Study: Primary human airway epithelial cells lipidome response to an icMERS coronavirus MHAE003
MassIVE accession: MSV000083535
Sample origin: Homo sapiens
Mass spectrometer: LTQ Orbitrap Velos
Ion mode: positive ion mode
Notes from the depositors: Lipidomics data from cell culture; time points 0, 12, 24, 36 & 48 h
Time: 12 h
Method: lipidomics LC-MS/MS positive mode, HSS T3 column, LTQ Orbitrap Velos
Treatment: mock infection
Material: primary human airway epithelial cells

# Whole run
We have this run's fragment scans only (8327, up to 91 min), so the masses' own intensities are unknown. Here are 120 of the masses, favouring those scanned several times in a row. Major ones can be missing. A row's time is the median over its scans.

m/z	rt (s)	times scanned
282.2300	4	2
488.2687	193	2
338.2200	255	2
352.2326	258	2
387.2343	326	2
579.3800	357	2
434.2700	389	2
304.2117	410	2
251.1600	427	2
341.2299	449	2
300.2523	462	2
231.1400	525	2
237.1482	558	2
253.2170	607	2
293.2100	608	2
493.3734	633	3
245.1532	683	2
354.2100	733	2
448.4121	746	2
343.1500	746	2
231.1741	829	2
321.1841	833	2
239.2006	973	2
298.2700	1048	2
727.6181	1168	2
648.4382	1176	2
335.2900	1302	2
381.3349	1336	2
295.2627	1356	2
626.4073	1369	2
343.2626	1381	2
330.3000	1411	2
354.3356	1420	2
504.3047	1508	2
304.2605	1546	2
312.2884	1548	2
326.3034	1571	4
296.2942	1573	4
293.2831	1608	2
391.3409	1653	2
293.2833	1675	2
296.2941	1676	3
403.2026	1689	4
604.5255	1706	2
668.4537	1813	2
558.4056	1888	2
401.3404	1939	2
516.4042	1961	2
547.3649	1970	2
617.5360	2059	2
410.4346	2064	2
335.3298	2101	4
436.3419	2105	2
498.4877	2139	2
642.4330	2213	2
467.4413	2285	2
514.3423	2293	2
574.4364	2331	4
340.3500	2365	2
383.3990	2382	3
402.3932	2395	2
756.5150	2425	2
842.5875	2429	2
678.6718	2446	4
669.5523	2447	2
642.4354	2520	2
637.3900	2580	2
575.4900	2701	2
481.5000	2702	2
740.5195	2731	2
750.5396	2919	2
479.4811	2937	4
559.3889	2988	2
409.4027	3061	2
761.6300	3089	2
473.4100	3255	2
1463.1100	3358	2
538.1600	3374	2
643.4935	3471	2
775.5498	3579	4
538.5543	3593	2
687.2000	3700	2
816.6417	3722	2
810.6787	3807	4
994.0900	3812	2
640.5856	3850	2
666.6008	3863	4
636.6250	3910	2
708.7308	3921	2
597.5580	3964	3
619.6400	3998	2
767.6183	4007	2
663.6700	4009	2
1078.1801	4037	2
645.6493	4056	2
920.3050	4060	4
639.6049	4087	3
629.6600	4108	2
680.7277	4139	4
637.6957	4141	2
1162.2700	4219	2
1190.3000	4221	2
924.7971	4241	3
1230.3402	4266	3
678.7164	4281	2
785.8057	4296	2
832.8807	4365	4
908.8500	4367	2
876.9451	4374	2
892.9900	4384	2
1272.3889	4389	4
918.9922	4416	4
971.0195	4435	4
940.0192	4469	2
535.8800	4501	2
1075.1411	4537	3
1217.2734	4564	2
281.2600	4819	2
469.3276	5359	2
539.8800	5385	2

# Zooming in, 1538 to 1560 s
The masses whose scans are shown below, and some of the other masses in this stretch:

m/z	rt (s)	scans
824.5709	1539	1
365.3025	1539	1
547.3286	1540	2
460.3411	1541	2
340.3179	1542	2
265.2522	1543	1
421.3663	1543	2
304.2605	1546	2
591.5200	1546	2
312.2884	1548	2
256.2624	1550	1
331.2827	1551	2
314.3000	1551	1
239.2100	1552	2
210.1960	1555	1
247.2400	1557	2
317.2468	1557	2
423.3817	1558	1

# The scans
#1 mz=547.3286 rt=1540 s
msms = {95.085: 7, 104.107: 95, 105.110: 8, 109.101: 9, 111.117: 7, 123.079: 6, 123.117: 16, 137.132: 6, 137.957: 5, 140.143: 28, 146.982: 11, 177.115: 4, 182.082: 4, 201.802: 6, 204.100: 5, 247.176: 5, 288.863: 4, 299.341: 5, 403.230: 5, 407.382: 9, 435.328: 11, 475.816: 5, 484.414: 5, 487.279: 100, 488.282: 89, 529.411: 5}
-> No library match. No confident formula. By mass alone: 140.143 C9H18N+, 137.132 C10H17+, 123.117 C9H15+, 111.117 C8H15+, 109.101 C8H13+, 104.107 C5H14NO+, 95.085 C7H11+.

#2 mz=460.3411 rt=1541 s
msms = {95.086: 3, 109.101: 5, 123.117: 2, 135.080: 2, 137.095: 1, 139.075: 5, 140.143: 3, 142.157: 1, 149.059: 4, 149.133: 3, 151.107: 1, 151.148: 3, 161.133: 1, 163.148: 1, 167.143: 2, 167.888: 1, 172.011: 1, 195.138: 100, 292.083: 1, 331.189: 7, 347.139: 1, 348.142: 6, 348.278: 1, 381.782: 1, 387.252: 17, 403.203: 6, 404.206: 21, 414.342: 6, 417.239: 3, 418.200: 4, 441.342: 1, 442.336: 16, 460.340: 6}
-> Composition C28H46NO4+; not identified further.
Annotated peaks:
109.101: C8H13+
139.075: C8H11O2+
195.138: C12H19O2+
331.189: C20H27O4+ (loss of C8H19N)
387.252: C24H35O4+ (loss of C4H11N)
460.340: C28H46NO4+ precursor
Ranked candidates for C28H42O4 [M+NH4]+:
21% CC(C)(C)c1cc(OOc2cc(C(C)(C)C)c(O)c(C(C)(C)C)c2)cc(C(C)(C)C)c1O
79% not listed

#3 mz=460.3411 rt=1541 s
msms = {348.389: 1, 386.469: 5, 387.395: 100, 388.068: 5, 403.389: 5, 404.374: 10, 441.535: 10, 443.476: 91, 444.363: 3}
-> Composition C28H46NO4+; not identified further. This scan alone may not settle the call. Some main peaks are unassigned, so the spectrum may be mixed.

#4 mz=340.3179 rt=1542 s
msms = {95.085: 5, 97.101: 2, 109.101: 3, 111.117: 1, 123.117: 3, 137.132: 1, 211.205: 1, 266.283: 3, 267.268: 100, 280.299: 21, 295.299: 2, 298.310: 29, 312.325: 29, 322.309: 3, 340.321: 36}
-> Ion C21H42NO2+, likely [M+H]+ of C21H41NO2; structure open.
Annotated peaks:
95.085: C7H11+
267.268: C18H35O+ (loss of C3H7NO)
280.299: C19H38N+ (loss of C2H4O2)
298.310: C19H40NO+ (loss of C2H2O)
312.325: C20H42NO+ (loss of CO)
340.321: C21H42NO2+ precursor

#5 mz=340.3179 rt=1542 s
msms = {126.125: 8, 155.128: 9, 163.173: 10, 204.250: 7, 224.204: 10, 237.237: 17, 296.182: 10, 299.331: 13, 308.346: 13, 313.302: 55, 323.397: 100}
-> Composition C21H42NO2+; not identified further. This scan alone may not settle the call. Some main peaks are unassigned, so the spectrum may be mixed.

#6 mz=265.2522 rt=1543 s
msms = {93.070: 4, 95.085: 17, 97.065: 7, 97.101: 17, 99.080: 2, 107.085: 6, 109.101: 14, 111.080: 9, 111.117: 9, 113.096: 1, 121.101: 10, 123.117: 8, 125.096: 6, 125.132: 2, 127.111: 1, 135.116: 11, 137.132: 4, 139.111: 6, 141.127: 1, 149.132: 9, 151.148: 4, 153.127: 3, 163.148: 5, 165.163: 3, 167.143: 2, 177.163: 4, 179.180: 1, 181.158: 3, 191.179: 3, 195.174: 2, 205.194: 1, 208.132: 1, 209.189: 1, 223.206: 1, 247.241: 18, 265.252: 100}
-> Composition C18H33O+; not identified further.
Annotated peaks:
93.070: C7H9+ (loss of C11H24O)
95.085: C7H11+ (loss of C11H22O)
97.065: C6H9O+ (loss of C12H24)
97.101: C7H13+ (loss of C11H20O)
99.080: C6H11O+ (loss of C12H22)
107.085: C8H11+ (loss of C10H22O)
109.101: C8H13+ (loss of C10H20O)
111.080: C7H11O+ (loss of C11H22)
111.117: C8H15+ (loss of C10H18O)
113.096: C7H13O+ (loss of C11H20)
121.101: C9H13+ (loss of C9H20O)
123.117: C9H15+ (loss of C9H18O)
125.096: C8H13O+ (loss of C10H20)
125.132: C9H17+ (loss of C9H16O)
127.111: C8H15O+ (loss of C10H18)
135.116: C10H15+ (loss of C8H18O)
137.132: C10H17+ (loss of C8H16O)
139.111: C9H15O+ (loss of C9H18)
141.127: C9H17O+ (loss of C9H16)
149.132: C11H17+ (loss of C7H16O)
151.148: C11H19+ (loss of C7H14O)
153.127: C10H17O+ (loss of C8H16)
163.148: C12H19+ (loss of C6H14O)
165.163: C12H21+ (loss of C6H12O)
167.143: C11H19O+ (loss of C7H14)
177.163: C13H21+ (loss of C5H12O)
179.180: C13H23+ (loss of C5H10O)
181.158: C12H21O+ (loss of C6H12)
191.179: C14H23+ (loss of C4H10O)
195.174: C13H23O+ (loss of C5H10)
205.194: C15H25+ (loss of C3H8O)
209.189: C14H25O+ (loss of C4H8)
223.206: C15H27O+ (loss of C3H6)
247.241: C18H31+ (loss of H2O)
265.252: C18H33O+ precursor

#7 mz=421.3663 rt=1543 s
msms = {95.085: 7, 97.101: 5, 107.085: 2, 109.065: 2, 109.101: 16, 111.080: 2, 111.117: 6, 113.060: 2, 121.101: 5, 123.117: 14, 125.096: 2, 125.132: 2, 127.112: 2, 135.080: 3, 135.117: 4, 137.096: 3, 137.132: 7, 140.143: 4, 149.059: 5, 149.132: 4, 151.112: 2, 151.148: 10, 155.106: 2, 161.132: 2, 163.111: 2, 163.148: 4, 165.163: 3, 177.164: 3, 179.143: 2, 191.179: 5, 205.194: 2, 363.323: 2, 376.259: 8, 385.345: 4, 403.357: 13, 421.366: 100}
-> Composition C27H49O3+; not identified further.
Annotated peaks:
95.085: C7H11+
97.101: C7H13+
107.085: C8H11+
109.065: C7H9O+
109.101: C8H13+
111.080: C7H11O+
111.117: C8H15+
113.060: C6H9O2+
121.101: C9H13+
123.117: C9H15+
125.096: C8H13O+
125.132: C9H17+
127.112: C8H15O+
135.080: C9H11O+
135.117: C10H15+
137.096: C9H13O+
137.132: C10H17+
149.059: C9H9O2+
149.132: C11H17+
151.112: C10H15O+
151.148: C11H19+
155.106: C9H15O2+
161.132: C12H17+
163.111: C11H15O+
163.148: C12H19+
165.163: C12H21+
177.164: C13H21+
179.143: C12H19O+
191.179: C14H23+
205.194: C15H25+
385.345: C27H45O+ (loss of 2 H2O)
403.357: C27H47O2+ (loss of H2O)
421.366: C27H49O3+ precursor

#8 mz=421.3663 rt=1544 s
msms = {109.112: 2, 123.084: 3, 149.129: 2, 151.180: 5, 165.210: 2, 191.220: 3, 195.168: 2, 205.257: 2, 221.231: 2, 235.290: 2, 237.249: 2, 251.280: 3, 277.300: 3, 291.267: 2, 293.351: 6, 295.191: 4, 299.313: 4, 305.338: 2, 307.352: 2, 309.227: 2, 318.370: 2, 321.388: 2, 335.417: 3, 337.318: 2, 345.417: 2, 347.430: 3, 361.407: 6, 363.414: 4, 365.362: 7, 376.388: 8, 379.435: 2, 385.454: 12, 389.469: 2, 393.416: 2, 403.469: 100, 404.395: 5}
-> Composition C27H49O3+; not identified further. This scan alone may not settle the call. Some main peaks are unassigned, so the spectrum may be mixed.

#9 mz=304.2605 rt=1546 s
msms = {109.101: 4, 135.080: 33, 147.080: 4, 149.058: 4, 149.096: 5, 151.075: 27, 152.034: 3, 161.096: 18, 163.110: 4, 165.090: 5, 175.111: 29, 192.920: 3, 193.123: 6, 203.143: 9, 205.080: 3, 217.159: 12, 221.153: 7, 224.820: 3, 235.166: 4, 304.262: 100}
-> Best ion formula, uncertain: C18H35NNaO+. Another ion of the same compound would help confirm this.

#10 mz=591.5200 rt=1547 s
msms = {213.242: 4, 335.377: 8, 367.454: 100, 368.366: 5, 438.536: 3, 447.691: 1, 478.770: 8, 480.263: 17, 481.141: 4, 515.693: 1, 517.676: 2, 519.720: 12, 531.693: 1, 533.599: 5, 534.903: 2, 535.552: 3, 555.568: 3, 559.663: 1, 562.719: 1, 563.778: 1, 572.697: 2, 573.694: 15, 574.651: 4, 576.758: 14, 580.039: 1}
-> Reads as inorganic or metal-containing ion.

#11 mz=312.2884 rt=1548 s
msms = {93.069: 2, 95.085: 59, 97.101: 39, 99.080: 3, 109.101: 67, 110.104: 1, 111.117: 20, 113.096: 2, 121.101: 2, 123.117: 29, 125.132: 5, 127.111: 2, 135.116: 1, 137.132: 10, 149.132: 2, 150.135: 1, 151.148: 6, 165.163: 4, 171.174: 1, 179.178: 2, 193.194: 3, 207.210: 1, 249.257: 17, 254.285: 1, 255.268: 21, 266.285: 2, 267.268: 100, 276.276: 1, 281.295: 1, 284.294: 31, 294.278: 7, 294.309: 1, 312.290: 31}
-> Ion C19H38NO2+, likely [M+H]+ of C19H37NO2; structure open.
Annotated peaks:
95.085: C7H11+
97.101: C7H13+
109.101: C8H13+
111.117: C8H15+
123.117: C9H15+ (loss of C10H23NO2)
125.132: C9H17+ (loss of C10H21NO2)
137.132: C10H17+ (loss of C9H21NO2)
151.148: C11H19+ (loss of C8H19NO2)
249.257: C18H33+ (loss of CH5NO2)
255.268: C17H35O+ (loss of C2H3NO)
267.268: C18H35O+ (loss of CH3NO)
284.294: C18H38NO+ (loss of CO)
294.278: C19H36NO+ (loss of H2O)
312.290: C19H38NO2+ precursor
Ranked candidates for C19H37NO2 [M+H]+:
15% CCCCCCCCCCCCCCCC(=O)CCNC=O (in silico)
3% N-formyloctadecanamide, CCCCCCCCCCCCCCCCCC(=O)NC=O
82% not listed

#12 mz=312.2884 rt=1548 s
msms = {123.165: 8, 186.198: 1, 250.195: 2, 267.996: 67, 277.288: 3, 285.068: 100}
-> Best ion formula, uncertain: C19H38NO2+. Some main peaks are unassigned, so the spectrum may be mixed.

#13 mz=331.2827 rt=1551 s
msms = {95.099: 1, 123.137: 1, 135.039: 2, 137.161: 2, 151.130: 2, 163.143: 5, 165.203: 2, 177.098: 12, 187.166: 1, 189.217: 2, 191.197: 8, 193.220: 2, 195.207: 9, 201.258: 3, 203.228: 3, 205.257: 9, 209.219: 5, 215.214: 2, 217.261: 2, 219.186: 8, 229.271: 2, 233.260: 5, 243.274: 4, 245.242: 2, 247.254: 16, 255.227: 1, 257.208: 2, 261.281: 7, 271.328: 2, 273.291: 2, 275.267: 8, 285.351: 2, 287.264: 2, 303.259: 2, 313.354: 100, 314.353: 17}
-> Best ion formula, uncertain: C19H39O4+. This scan alone may not settle the call. Some main peaks are unassigned, so the spectrum may be mixed.

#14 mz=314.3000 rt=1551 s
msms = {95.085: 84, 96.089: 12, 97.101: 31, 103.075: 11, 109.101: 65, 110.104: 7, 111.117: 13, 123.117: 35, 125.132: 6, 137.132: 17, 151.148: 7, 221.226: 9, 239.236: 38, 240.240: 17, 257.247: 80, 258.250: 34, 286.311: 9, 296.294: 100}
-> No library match. No confident formula. By mass alone: 111.117 C8H15+, 109.101 C8H13+, 97.101 C7H13+, 95.085 C7H11+.

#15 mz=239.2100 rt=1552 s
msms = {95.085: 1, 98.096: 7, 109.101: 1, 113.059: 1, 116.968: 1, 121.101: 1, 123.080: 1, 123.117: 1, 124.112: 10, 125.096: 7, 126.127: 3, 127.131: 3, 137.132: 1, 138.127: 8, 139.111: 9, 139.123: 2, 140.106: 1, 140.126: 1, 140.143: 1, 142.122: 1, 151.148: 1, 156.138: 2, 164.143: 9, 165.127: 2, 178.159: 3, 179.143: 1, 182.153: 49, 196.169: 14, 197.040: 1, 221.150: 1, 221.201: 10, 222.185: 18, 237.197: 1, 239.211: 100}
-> Ion C14H27N2O+, likely [M+H]+ of C14H26N2O; structure open.
Annotated peaks:
98.096: C6H12N+ (loss of C8H15NO)
124.112: C8H14N+ (loss of C6H13NO)
125.096: C8H13O+ (loss of C6H14N2)
126.127: C8H16N+ (loss of C6H11NO)
138.127: C9H16N+ (loss of C5H11NO)
139.111: C9H15O+ (loss of C5H12N2)
139.123: C8H15N2+ (loss of C6H12O)
164.143: C11H18N+ (loss of C3H9NO)
178.159: C12H20N+ (loss of C2H7NO)
182.153: C11H20NO+ (loss of C3H7N)
196.169: C12H22NO+ (loss of C2H5N)
221.201: C14H25N2+ (loss of H2O)
222.185: C14H24NO+ (loss of NH3)
239.211: C14H27N2O+ precursor

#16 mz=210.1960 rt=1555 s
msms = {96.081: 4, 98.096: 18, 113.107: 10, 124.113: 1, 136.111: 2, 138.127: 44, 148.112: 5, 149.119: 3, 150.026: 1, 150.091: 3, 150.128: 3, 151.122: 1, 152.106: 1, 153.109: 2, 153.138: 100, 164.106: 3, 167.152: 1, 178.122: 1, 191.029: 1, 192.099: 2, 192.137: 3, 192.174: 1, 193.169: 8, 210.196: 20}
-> Ion C12H24N3+, likely [M+H]+ of C12H23N3; structure open.
Annotated peaks:
96.081: C6H10N+ (loss of C6H14N2)
98.096: C6H12N+ (loss of C6H12N2)
113.107: C6H13N2+ (loss of C6H11N)
138.127: C9H16N+ (loss of C3H8N2)
153.138: C9H17N2+ (loss of C3H7N)
193.169: C12H21N2+ (loss of NH3)
210.196: C12H24N3+ precursor

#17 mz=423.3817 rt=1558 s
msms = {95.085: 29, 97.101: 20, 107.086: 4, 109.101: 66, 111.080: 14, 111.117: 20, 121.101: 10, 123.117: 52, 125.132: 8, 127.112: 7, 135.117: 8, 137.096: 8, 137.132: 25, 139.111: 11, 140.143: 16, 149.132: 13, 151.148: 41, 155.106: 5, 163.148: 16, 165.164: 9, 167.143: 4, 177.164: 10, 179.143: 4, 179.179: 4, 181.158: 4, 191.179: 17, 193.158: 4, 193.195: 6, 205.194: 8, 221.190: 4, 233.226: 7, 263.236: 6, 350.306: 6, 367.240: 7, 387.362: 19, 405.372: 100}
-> Composition C27H51O3+; not identified further.
Annotated peaks:
95.085: C7H11+
97.101: C7H13+
109.101: C8H13+
111.080: C7H11O+
111.117: C8H15+
121.101: C9H13+
123.117: C9H15+
125.132: C9H17+
127.112: C8H15O+
135.117: C10H15+
137.096: C9H13O+
137.132: C10H17+
139.111: C9H15O+
149.132: C11H17+
151.148: C11H19+
155.106: C9H15O2+
163.148: C12H19+
165.164: C12H21+
167.143: C11H19O+
177.164: C13H21+
179.143: C12H19O+
179.179: C13H23+
181.158: C12H21O+
191.179: C14H23+
193.195: C14H25+
205.194: C15H25+
233.226: C17H29+ (loss of C10H22O3)
263.236: C18H31O+ (loss of C9H20O2)
387.362: C27H47O+ (loss of 2 H2O)
405.372: C27H49O2+ (loss of H2O)

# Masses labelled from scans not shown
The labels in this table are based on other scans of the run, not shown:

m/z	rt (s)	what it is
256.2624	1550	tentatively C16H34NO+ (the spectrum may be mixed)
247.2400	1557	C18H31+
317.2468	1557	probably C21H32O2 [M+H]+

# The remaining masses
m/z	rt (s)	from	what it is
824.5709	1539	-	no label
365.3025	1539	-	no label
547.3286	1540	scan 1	no label
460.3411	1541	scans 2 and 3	C28H46NO4+
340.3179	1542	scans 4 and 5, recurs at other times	probably C21H41NO2 [M+H]+ (perhaps background, or a peak's tail)
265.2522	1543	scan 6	C18H33O+
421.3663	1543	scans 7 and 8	C27H49O3+
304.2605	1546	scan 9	tentatively C18H35NNaO+
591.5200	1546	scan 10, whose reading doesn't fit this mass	no label
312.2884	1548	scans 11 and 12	probably C19H37NO2 [M+H]+
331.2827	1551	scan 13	tentatively C19H39O4+ (the spectrum may be mixed)
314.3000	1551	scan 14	no label
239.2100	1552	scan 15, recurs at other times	probably C14H26N2O [M+H]+ (perhaps background, or a peak's tail)
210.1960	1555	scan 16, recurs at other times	probably C12H23N3 [M+H]+ (perhaps background, or a peak's tail)
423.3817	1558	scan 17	C27H51O3+